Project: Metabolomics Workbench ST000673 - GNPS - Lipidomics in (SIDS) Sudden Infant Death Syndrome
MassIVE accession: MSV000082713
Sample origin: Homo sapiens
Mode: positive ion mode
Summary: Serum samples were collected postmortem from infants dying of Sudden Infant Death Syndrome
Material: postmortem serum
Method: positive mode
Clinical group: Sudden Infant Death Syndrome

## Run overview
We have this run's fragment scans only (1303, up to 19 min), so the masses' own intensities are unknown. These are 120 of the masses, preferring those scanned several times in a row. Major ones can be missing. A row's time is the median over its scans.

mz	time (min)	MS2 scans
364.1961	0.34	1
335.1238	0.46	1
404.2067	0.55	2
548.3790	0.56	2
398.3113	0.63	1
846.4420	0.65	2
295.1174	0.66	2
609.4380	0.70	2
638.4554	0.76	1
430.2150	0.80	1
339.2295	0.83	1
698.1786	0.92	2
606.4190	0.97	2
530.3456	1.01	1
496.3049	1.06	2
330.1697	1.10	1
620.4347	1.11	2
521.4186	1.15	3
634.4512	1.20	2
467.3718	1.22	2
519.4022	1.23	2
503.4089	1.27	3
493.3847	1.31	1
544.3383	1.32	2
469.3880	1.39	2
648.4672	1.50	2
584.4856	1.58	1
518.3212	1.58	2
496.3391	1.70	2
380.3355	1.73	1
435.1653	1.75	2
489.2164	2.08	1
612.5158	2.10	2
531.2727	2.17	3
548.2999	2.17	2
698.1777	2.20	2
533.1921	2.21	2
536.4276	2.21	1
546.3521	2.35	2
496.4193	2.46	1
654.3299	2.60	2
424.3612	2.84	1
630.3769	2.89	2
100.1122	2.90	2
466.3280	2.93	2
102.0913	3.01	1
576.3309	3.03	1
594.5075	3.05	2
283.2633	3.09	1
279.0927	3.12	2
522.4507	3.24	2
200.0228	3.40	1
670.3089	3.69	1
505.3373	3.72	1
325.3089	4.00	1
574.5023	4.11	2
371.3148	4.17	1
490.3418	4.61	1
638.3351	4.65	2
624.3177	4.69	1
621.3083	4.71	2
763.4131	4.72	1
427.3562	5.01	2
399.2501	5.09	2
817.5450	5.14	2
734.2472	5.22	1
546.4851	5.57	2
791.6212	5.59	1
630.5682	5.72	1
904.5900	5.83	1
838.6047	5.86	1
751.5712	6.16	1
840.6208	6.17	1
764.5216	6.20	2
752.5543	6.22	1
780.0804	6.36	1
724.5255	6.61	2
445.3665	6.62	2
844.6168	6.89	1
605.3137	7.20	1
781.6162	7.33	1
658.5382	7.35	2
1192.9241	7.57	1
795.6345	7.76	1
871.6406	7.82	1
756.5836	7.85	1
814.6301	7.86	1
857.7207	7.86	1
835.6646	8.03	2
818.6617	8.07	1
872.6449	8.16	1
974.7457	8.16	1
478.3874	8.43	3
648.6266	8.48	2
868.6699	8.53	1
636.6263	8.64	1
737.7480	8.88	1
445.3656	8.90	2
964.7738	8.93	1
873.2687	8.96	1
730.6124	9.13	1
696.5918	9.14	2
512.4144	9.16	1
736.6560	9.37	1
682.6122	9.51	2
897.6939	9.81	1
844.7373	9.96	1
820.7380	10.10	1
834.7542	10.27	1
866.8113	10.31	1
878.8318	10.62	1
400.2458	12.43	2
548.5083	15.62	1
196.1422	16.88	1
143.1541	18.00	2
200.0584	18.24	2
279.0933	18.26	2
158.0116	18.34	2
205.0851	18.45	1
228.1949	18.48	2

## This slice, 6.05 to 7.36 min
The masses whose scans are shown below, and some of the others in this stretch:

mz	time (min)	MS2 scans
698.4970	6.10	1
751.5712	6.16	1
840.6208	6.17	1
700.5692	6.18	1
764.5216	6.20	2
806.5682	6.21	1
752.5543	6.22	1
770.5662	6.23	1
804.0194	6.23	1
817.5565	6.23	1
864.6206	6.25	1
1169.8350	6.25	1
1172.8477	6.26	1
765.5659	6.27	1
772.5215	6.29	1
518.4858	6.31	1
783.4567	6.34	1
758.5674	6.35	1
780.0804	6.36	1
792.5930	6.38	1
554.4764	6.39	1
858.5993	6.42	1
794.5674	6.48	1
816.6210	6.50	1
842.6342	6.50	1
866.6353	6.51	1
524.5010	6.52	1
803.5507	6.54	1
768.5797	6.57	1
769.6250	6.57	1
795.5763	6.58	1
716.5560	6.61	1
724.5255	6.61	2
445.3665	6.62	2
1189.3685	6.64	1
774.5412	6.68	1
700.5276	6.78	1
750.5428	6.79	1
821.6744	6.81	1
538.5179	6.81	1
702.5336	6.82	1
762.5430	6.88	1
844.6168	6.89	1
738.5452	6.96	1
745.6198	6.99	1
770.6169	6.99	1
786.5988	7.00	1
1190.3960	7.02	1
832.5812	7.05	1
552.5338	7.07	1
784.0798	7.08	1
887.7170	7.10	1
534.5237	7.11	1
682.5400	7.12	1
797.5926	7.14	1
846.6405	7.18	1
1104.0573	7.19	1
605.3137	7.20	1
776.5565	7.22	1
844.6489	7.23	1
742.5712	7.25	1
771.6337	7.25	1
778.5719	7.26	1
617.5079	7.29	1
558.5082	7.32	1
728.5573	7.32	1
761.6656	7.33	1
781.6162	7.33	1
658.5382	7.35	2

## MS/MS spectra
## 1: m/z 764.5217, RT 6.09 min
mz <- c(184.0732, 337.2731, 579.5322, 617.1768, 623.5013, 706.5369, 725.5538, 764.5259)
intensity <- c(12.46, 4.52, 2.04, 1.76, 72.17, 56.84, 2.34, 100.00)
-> The ion is C43H75NO8P+.

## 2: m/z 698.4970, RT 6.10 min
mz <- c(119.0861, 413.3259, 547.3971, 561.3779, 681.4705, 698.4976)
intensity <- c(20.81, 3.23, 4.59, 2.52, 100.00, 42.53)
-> Ion formula probably C42H68NO7+. Confidence 0.58.
Annotated peaks: 119.0861 = C9H11+; 547.3971 = C33H55O6+; 681.4705 = C42H65O7+ (NH3 lost); 698.4976 = C42H68NO7+ (precursor)
Ranked candidates for C42H64O7 [M+NH4]+: 0.14 CCCCCCCCCCCCCCCCCC(=O)OCC(O)C1OC(c2ccc(C)c(C)c2)OC2COC(c3ccc(C)c(C)c3)OC21; 0.86 none of these

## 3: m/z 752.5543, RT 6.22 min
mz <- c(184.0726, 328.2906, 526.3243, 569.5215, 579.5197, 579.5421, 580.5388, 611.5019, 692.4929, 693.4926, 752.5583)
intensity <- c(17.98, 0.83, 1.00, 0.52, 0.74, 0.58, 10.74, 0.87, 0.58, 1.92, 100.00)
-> Ion formula probably C43H79NO7P+. Confidence 0.59.
Annotated peaks: 184.0726 = C5H15NO4P+; 752.5583 = C43H79NO7P+ (precursor)

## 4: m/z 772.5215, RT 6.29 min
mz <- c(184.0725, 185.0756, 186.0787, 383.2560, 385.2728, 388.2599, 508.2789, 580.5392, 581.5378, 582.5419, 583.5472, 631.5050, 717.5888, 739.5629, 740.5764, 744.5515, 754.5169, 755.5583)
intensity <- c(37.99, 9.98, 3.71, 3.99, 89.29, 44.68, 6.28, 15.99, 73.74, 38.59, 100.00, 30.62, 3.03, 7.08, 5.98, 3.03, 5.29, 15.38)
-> Ion formula probably C45H75NO7P+. Confidence 0.67.
Annotated peaks: 184.0725 = C5H15NO4P+; 388.2599 = C20H39NO4P+; 583.5472 = C40H71O2+; 754.5169 = C45H73NO6P+ (H2O lost)

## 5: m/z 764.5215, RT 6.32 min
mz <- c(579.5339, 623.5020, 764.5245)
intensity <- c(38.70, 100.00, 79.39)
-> The ion is C43H75NO8P+. A better scan would help confirm this.

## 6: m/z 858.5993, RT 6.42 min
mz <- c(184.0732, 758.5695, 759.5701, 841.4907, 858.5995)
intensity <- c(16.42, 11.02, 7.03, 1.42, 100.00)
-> Likely formula C50H84NO8P ([M+H]+, ion C50H85NO8P+). Confidence 0.90. Class: Glycerophospholipids.
Annotated peaks: 184.0732 = C5H15NO4P+; 759.5701 = C46H80O6P+ (C4H5NO2 lost); 858.5995 = C50H85NO8P+ (precursor)

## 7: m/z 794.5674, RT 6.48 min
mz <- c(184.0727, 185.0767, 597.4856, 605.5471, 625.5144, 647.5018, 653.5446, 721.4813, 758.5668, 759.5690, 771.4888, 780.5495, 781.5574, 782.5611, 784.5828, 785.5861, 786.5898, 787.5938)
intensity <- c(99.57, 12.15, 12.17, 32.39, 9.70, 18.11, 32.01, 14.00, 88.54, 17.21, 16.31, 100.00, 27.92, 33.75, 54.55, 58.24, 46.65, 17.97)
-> The ion is C45H81NO8P+. A better scan would help confirm this.

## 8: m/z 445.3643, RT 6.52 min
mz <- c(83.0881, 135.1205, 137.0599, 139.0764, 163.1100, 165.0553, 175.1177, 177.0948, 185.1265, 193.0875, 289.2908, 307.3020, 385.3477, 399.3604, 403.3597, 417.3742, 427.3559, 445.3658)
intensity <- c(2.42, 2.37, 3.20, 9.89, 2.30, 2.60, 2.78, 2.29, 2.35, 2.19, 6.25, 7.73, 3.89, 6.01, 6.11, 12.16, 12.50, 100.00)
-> Ion formula probably C29H49O3+. A better scan would help confirm this. Confidence 0.83.
Annotated peaks: 137.0599 = C8H9O2+; 139.0764 = C8H11O2+; 165.0553 = C9H9O3+; 289.2908 = C21H37+; 385.3477 = C27H45O+ (C2H4O2 lost); 399.3604 = C28H47O+ (CH2O2 lost); 403.3597 = C27H47O2+ (C2H2O lost); 417.3742 = C28H49O2+ (CO lost); 427.3559 = C29H47O2+ (H2O lost); 445.3658 = C29H49O3+ (precursor)
Ranked candidates for C29H48O3 [M+H]+: 0.07 CC(=O)Oc1cc(C)c2c(c1)CCC(C)(CCCC(C)CCCC(C)CCCC(C)C)O2; 0.03 CC(=CCC1=C(C)C(=O)C2(C)OC2(C)C1=O)CCCC(C)CCCC(C)CCCC(C)C; 0.90 none of these

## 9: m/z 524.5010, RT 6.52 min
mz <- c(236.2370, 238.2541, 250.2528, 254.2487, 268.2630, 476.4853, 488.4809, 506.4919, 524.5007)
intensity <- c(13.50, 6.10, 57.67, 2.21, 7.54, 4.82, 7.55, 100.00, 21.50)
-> A weak lead: Cer 33:1;O2, C33H65NO3, [M+H]+. Confidence 0.52.
Annotated peaks: 236.2370 = C16H30N+; 238.2541 = C16H32N+; 250.2528 = C17H32N+; 268.2630 = C17H34NO+; 476.4853 = C32H62NO+ (CH4O2 lost); 488.4809 = C33H62NO+ (2 H2O lost); 506.4919 = C33H64NO2+ (H2O lost); 524.5007 = C33H66NO3+ (precursor)

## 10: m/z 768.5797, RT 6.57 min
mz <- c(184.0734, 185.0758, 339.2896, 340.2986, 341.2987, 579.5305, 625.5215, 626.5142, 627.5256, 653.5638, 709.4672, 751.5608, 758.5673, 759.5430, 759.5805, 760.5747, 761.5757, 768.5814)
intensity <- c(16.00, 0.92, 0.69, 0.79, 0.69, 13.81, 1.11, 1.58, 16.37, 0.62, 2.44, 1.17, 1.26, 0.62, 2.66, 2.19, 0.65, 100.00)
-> Ion formula probably C44H81NO7P+. The selected precursor is its M+2 isotope peak. Confidence 0.59.

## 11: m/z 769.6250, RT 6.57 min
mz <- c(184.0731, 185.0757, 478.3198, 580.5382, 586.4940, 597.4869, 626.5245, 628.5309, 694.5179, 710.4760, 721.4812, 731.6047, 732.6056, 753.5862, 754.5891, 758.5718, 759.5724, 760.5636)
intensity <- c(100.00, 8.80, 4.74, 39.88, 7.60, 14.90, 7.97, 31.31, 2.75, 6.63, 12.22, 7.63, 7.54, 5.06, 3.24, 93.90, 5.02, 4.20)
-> A weak lead: SM 39:3;O2, C44H85N2O6P, [M+H]+.

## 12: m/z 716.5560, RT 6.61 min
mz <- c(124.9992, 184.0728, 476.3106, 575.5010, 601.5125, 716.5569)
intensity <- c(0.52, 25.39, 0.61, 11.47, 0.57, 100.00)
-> ether phosphatidylcholine; PC O-32:2; C40H78NO7P; [M+H]+.
Annotated peaks: 184.0728 = C5H15NO4P+; 575.5010 = C37H67O4+; 716.5569 = C40H79NO7P+ (precursor)

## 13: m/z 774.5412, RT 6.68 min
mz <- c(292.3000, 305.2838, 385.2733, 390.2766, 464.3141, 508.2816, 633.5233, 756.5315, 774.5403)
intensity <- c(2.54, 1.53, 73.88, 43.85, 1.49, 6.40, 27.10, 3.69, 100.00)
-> Likely formula C45H76NO7P ([M+H]+, ion C45H77NO7P+). Confidence 1.00. Class: Glycerophospholipids.
Annotated peaks: 390.2766 = C20H41NO4P+; 508.2816 = C27H43NO6P+; 756.5315 = C45H75NO6P+ (H2O lost); 774.5403 = C45H77NO7P+ (precursor)

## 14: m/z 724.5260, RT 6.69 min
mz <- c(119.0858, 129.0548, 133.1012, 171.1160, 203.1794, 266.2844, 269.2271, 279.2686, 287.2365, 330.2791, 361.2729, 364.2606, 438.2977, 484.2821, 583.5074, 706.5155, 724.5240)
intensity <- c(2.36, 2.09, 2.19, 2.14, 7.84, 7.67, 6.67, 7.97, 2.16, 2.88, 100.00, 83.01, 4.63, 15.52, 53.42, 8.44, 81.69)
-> A weak lead: PE O-36:5, C41H74NO7P, [M+H]+. Confidence 0.59.
Annotated peaks: 203.1794 = C15H23+; 266.2844 = C18H36N+; 269.2271 = C20H29+; 279.2686 = C19H35O+; 361.2729 = C23H37O3+; 364.2606 = C18H39NO4P+; 438.2977 = C21H45NO6P+; 484.2821 = C25H43NO6P+; 583.5074 = C39H67O3+; 706.5155 = C41H73NO6P+ (H2O lost); 724.5240 = C41H75NO7P+ (precursor)

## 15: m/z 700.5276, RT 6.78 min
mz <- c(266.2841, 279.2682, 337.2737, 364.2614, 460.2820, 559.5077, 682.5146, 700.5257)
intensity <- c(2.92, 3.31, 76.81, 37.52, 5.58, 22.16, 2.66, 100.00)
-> A weak lead: PE O-34:3, C39H74NO7P, [M+H]+. Confidence 0.58.
Annotated peaks: 279.2682 = C19H35O+; 337.2737 = C21H37O3+; 364.2614 = C18H39NO4P+; 460.2820 = C23H43NO6P+; 559.5077 = C37H67O3+; 700.5257 = C39H75NO7P+ (precursor)

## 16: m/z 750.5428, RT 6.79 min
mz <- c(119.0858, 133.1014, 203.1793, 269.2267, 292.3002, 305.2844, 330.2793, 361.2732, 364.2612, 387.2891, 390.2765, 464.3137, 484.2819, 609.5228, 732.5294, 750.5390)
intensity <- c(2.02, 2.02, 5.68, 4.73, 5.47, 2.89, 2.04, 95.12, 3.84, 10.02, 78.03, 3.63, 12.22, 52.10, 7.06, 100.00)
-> [M+H]+ of C43H76NO7P. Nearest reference: PE O-38:6; the fit is partial. Belongs to ether phosphatidylethanolamine.
Annotated peaks: 133.1014 = C10H13+; 203.1793 = C15H23+; 269.2267 = C20H29+; 292.3002 = C20H38N+; 361.2732 = C23H37O3+; 364.2612 = C18H39NO4P+; 387.2891 = C25H39O3+; 390.2765 = C20H41NO4P+; 484.2819 = C25H43NO6P+; 750.5390 = C43H77NO7P+ (precursor)

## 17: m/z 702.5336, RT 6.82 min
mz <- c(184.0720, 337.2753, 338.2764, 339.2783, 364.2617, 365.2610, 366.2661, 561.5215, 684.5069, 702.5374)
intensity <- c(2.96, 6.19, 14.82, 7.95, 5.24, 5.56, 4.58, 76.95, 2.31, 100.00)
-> The ion is C39H75NO7P+. The selected precursor is its M+2 isotope peak.

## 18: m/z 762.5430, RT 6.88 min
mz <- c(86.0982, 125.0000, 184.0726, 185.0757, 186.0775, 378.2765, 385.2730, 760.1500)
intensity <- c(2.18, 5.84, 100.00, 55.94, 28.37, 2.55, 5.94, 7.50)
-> [M+H]+ of PC O-36:7, C44H76NO7P (rule-based lipid annotation).
Annotated peaks: 125.0000 = C2H6O4P+; 184.0726 = C5H15NO4P+

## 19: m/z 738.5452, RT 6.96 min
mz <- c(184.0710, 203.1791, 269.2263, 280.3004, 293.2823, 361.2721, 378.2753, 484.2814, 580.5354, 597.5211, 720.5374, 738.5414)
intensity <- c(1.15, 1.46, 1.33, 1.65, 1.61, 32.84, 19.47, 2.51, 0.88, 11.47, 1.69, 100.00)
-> The ion is C42H77NO7P+.

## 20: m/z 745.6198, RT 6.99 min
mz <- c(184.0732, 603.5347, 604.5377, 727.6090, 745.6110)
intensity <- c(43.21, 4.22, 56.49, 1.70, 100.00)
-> Lipid: SM 37:1;O2 (C42H85N2O6P, [M+H]+).
Annotated peaks: 184.0732 = C5H15NO4P+

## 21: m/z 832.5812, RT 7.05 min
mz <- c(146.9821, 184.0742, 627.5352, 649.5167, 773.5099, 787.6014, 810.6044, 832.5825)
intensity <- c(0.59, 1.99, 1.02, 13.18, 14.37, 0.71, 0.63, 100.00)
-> Likely formula C46H84NO8P ([M+Na]+, ion C46H84NNaO8P+). Confidence 0.80. Class: Glycerophospholipids.
Annotated peaks: 146.9821 = C2H5NaO4P+; 773.5099 = C43H75NaO8P+ (C3H9N lost); 832.5825 = C46H84NNaO8P+ (precursor)

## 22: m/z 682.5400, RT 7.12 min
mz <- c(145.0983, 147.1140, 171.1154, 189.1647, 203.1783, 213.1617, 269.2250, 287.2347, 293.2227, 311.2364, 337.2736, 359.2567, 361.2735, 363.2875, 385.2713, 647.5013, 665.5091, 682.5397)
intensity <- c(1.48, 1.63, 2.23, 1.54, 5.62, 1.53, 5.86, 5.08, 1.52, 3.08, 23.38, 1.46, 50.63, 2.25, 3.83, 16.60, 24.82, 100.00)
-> Lipid: DG 40:8 (C43H68O5, [M+NH4]+).
Annotated peaks: 311.2364 = C22H31O+; 337.2736 = C21H37O3+; 361.2735 = C23H37O3+; 647.5013 = C43H67O4+ (H2O + NH3 lost); 682.5397 = C43H72NO5+ (precursor)

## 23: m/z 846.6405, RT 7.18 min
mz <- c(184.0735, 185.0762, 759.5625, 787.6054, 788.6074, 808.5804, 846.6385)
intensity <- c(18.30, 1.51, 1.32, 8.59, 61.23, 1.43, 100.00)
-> Likely formula C50H88NO7P ([M+H]+, ion C50H89NO7P+). Confidence 0.82.
Annotated peaks: 184.0735 = C5H15NO4P+; 788.6074 = C48H85O6P+•; 846.6385 = C50H89NO7P+ (precursor)

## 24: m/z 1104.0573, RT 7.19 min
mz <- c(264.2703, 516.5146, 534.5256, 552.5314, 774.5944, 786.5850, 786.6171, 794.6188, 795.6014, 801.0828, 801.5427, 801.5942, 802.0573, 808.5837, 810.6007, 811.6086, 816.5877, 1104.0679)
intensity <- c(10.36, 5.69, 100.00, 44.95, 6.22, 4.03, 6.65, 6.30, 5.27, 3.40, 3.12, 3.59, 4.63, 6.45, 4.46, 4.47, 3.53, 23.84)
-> Ion formula probably C70H139N2O6+. Much of the strong signal is not assigned to this ion.

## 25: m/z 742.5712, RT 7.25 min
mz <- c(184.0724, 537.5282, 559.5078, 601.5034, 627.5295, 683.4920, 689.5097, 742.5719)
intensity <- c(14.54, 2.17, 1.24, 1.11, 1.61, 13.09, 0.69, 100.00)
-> Level 3: PC O-34:3 | C42H80NO7P | [M+H]+.
Annotated peaks: 537.5282 = C38H67N+•; 559.5078 = C37H67O3+; 742.5719 = C42H81NO7P+ (precursor)

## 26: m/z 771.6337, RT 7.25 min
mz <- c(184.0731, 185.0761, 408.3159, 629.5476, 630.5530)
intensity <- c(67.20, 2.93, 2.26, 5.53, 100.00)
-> [M+H]+ of SM 39:2;O2, C44H87N2O6P (rule-based lipid annotation).
Annotated peaks: 184.0731 = C5H15NO4P+

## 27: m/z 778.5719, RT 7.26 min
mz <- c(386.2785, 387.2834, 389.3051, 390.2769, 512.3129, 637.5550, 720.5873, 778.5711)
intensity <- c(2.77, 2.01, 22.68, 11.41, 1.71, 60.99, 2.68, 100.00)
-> Likely formula C45H80NO7P ([M+H]+, ion C45H81NO7P+). Confidence 0.98.
Annotated peaks: 389.3051 = C25H41O3+; 390.2769 = C20H41NO4P+; 637.5550 = C43H73O3+; 778.5711 = C45H81NO7P+ (precursor)

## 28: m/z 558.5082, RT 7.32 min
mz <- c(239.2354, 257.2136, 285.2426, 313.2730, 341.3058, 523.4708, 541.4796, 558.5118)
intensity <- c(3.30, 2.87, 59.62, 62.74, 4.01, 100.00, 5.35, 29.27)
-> Fragments are those of a diacylglycerol. Mass fits DG 14:0_16:0, C33H64O5, as [M+NH4]+.
Annotated peaks: 285.2426 = C17H33O3+; 313.2730 = C19H37O3+; 341.3058 = C21H41O3+; 523.4708 = C33H63O4+ (H2O + NH3 lost); 558.5118 = C33H68NO5+ (precursor)

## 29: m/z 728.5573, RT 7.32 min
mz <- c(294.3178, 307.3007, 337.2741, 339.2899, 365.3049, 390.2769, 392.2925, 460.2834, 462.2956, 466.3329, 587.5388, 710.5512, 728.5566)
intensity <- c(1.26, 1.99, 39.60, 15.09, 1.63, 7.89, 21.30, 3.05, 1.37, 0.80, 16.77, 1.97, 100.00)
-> A weak lead: PE O-36:3, C41H78NO7P, [M+H]+. Confidence 0.52.
Annotated peaks: 307.3007 = C21H39O+; 337.2741 = C21H37O3+; 339.2899 = C21H39O3+; 365.3049 = C23H41O3+; 390.2769 = C20H41NO4P+; 392.2925 = C20H43NO4P+; 460.2834 = C23H43NO6P+; 587.5388 = C39H71O3+; 710.5512 = C41H77NO6P+ (H2O lost); 728.5566 = C41H79NO7P+ (precursor)

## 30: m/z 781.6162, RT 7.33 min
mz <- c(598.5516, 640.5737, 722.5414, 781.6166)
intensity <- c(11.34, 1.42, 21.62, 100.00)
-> The ion is C43H87N2NaO6P+. A better scan would help confirm this.

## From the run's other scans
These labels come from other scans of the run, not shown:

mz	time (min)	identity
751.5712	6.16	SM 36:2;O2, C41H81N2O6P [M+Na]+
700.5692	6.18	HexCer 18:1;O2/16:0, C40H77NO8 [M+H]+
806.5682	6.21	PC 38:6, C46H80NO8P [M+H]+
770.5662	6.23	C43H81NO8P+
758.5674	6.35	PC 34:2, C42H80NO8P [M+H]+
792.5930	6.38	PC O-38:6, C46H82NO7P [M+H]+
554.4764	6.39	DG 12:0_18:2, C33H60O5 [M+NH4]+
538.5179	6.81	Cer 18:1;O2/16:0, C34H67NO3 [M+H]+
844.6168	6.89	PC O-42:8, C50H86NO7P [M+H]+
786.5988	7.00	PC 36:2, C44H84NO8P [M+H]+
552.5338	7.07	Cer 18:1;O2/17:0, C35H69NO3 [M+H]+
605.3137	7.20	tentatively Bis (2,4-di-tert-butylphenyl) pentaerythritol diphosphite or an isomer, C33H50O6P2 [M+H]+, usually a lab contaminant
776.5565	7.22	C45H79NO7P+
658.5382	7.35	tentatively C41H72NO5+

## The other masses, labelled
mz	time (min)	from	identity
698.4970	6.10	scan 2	tentatively C42H68NO7+
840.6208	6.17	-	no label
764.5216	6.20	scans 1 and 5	probably C43H75NO8P+
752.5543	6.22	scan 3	tentatively C43H79NO7P+
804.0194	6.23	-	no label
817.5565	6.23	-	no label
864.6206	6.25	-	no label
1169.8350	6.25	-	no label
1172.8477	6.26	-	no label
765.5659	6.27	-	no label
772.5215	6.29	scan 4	tentatively C45H75NO7P+
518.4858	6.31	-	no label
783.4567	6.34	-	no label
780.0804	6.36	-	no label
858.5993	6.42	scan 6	probably C50H84NO8P [M+H]+
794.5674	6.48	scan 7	probably C45H81NO8P+
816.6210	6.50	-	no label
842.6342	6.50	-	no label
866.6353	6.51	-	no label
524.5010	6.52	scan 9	tentatively Cer 33:1;O2, C33H65NO3 [M+H]+
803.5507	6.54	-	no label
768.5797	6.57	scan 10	perhaps an isotope peak of C44H81NO7P+
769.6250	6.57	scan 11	tentatively SM 39:3;O2, C44H85N2O6P [M+H]+
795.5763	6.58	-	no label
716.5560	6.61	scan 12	PC O-32:2, C40H78NO7P [M+H]+
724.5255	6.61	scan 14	tentatively PE O-36:5, C41H74NO7P [M+H]+
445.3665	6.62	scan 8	tentatively C29H49O3+
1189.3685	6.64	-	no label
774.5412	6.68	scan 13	probably C45H76NO7P [M+H]+
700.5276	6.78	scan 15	tentatively PE O-34:3, C39H74NO7P [M+H]+
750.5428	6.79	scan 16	tentatively PE O-38:6 or an isomer, C43H76NO7P [M+H]+
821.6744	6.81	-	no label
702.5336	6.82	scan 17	perhaps an isotope peak of C39H75NO7P+
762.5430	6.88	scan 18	PC O-36:7, C44H76NO7P [M+H]+
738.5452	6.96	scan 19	probably C42H77NO7P+
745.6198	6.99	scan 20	SM 37:1;O2, C42H85N2O6P [M+H]+
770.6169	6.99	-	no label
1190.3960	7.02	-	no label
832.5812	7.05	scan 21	probably C46H84NO8P [M+Na]+
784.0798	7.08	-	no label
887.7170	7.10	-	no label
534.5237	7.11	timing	probably [M+H-H2O]+ of the molecule that gives 552.5338 (Cer 18:1;O2/17:0)
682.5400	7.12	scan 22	DG 40:8, C43H68O5 [M+NH4]+
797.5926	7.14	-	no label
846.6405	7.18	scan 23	probably C50H88NO7P [M+H]+
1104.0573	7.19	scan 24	tentatively C70H139N2O6+ (the spectrum may be mixed)
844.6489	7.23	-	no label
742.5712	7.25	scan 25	PC O-34:3, C42H80NO7P [M+H]+
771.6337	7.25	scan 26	SM 39:2;O2, C44H87N2O6P [M+H]+
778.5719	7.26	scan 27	probably C45H80NO7P [M+H]+
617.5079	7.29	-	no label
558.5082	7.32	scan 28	DG 14:0_16:0, C33H64O5 [M+NH4]+
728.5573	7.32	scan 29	tentatively PE O-36:3, C41H78NO7P [M+H]+
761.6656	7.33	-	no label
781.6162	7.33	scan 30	probably C43H87N2NaO6P+

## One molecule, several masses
- At 7.07 min, 2 masses probably come from one molecule, Cer 18:1;O2/17:0 (C35H69NO3): 552.5338 [M+H]+ and 534.5237 [M+H-H2O]+.